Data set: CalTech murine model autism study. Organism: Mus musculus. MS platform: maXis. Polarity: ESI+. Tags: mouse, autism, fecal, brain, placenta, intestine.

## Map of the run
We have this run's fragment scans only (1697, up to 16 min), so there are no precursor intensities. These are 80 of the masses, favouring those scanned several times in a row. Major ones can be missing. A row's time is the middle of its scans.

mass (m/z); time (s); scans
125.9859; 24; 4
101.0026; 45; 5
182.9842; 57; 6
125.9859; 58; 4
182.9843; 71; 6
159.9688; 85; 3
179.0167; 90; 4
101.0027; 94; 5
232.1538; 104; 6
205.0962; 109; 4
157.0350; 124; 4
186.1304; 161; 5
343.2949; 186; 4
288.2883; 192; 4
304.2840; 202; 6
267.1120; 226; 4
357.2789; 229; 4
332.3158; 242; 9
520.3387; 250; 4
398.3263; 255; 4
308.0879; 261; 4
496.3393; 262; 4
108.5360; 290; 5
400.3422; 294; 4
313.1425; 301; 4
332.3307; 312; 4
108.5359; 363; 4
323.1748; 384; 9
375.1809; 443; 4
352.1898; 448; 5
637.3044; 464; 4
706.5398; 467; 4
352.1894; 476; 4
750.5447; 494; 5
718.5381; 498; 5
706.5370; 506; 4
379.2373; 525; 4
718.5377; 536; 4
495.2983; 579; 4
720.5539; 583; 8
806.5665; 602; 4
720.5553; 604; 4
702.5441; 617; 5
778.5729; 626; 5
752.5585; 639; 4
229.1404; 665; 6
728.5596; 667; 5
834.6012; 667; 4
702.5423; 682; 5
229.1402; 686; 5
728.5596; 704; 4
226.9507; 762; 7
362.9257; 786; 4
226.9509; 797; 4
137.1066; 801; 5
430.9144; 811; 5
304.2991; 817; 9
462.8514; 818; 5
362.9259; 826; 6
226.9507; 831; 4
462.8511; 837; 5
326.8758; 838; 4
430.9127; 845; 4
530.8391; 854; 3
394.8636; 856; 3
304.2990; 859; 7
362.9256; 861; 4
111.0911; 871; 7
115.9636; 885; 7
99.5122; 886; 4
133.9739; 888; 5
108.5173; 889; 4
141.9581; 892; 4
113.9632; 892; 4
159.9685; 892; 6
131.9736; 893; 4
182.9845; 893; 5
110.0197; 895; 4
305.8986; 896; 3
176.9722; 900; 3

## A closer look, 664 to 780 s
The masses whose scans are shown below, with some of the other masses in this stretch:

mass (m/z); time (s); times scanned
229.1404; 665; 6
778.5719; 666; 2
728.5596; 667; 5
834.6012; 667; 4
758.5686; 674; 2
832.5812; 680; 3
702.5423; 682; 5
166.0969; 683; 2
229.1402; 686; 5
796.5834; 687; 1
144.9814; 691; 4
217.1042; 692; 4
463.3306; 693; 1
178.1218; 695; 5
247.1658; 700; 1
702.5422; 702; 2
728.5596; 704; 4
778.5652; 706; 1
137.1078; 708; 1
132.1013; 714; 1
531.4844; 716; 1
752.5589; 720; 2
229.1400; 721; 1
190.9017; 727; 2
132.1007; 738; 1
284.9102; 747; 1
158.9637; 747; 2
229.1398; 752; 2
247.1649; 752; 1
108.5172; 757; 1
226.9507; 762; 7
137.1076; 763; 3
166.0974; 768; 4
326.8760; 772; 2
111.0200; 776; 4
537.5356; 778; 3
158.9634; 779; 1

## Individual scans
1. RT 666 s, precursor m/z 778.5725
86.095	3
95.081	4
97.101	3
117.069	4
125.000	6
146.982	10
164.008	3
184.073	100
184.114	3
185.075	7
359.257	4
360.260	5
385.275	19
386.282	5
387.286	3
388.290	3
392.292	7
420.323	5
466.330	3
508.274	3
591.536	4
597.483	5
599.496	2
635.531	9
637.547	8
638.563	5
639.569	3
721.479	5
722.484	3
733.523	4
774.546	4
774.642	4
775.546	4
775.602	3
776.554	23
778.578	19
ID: Assigned ions: 385.275 C25H37O3+, 184.073 C5H15NO4P+, 125.000 C2H6O4P+. Ion formula probably C45H81NO7P+.

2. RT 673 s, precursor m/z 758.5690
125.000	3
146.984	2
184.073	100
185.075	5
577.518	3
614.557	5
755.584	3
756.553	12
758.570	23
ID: Assigned ions: 614.557 C37H77NO3P+, 184.073 C5H15NO4P+. Tentatively the lipid PC 34:2 (C42H80NO8P, [M+H]+).

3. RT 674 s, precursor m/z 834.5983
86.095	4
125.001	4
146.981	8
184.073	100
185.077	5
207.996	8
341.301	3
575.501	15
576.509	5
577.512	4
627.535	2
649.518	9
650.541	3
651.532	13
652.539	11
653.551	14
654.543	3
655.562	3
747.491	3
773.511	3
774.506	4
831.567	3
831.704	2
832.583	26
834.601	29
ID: Fragments: 575.501 C37H67O4+, 184.073 C5H15NO4P+. Ion C48H85NO8P+, likely [M+H]+ of C48H84NO8P; structure open.

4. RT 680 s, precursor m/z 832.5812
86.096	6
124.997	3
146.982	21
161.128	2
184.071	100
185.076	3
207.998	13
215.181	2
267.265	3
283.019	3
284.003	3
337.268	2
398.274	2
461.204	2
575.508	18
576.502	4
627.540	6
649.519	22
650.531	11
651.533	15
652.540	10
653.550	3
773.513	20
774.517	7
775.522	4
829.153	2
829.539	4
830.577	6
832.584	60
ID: Fragment formulas: 773.513 C43H75NaO8P+, 146.982 C2H5NaO4P+. Ion formula probably C46H84NNaO8P+.

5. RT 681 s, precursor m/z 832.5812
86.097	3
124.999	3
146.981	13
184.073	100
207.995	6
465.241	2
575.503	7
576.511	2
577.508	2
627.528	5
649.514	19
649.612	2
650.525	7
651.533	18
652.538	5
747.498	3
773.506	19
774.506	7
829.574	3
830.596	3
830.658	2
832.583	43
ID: Mass differences fit C3H9N to 773.506. Fragment formulas: 774.506 C42H74NNaO8P+, 773.506 C43H75NaO8P+, 146.981 C2H5NaO4P+. Ion formula probably C46H84NNaO8P+. Likely class: Glycerophospholipids.

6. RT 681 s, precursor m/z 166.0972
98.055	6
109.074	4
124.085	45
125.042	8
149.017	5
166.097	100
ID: Ion formula probably C8H12N3O+. This scan alone may not settle the call.

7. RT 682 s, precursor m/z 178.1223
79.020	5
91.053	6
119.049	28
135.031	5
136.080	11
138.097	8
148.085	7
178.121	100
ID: Mass differences fit C3H9N to 119.049. The ion is C11H16NO+.

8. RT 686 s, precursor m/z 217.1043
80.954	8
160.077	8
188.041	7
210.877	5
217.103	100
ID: Likely inorganic or metal-containing ion. This scan alone may not settle the call.

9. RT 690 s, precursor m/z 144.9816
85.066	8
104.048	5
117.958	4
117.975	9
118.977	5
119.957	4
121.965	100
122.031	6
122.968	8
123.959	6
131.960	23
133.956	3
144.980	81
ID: Likely inorganic or metal-containing ion.

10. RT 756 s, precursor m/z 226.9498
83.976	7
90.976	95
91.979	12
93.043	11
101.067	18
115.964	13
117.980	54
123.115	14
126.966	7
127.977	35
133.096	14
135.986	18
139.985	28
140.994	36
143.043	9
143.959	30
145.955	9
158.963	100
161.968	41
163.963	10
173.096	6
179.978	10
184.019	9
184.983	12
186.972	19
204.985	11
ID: Likely salt cluster ion.

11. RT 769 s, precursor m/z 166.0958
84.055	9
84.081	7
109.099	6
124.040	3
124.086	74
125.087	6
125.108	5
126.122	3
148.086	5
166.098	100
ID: Mass differences fit C2H2O to 124.086.

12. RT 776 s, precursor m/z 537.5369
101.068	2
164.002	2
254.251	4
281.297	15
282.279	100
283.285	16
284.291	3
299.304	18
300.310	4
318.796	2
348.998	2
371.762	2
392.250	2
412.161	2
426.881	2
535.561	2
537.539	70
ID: [M+H]+ of C34H68N2O2; a weak lead is N-[2-(hexadecanoylamino)ethyl]hexadecanamide, CCCCCCCCCCCCCCCC(=O)NCCNC(=O)CCCCCCCCCCCCCCC or something close to it. This scan alone may not settle the call.

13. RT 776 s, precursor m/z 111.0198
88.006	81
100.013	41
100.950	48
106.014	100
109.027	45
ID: Ion formula probably C2H8O3P+. This scan alone may not settle the call.

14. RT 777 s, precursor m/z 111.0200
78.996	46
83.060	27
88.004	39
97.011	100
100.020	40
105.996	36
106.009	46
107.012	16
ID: Ion formula probably C2H8O3P+. This scan alone may not settle the call.

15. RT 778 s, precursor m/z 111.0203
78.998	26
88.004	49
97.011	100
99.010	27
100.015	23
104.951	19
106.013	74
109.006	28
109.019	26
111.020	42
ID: Ion formula probably C2H8O3P+. This scan alone may not settle the call.

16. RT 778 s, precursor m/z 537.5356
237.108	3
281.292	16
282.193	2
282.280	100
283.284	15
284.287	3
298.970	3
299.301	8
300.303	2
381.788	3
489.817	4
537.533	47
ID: [M+H]+ of C34H68N2O2; a weak lead is N-[2-(hexadecanoylamino)ethyl]hexadecanamide, CCCCCCCCCCCCCCCC(=O)NCCNC(=O)CCCCCCCCCCCCCCC or something close to it. This scan alone may not settle the call.

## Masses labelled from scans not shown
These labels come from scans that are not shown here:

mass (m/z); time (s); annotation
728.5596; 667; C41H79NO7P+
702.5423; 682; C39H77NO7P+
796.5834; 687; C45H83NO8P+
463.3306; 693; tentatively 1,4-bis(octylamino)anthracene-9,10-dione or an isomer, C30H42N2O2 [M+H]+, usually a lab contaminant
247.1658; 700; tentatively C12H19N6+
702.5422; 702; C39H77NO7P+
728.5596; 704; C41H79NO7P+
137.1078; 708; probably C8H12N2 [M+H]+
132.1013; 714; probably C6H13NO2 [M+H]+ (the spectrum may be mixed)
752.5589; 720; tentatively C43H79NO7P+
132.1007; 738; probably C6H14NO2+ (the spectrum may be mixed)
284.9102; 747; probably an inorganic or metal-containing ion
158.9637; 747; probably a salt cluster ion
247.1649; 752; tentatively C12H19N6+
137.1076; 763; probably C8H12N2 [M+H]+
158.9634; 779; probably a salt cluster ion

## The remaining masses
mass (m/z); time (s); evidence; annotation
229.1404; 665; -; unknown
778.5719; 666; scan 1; tentatively C45H81NO7P+
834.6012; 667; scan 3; probably C48H84NO8P [M+H]+
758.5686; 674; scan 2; tentatively PC 34:2, C42H80NO8P [M+H]+
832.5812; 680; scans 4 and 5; tentatively C46H84NNaO8P+
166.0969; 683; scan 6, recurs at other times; tentatively C8H12N3O+ (perhaps background, or a peak's tail)
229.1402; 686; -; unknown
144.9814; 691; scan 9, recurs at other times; probably an inorganic or metal-containing ion (perhaps background, or a peak's tail)
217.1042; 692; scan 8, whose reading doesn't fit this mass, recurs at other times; unknown (perhaps background, or a peak's tail)
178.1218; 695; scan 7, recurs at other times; probably C11H16NO+ (perhaps background, or a peak's tail)
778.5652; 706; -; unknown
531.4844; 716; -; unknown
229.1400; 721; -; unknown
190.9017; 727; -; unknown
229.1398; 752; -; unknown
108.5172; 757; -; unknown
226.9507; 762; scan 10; probably a salt cluster ion
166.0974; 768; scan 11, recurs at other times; unknown (perhaps background, or a peak's tail)
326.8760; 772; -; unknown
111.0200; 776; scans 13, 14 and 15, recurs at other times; tentatively C2H8O3P+ (perhaps background, or a peak's tail)
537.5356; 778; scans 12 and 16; tentatively N-[2-(hexadecanoylamino)ethyl]hexadecanamide or an isomer, C34H68N2O2 [M+H]+, usually a lab contaminant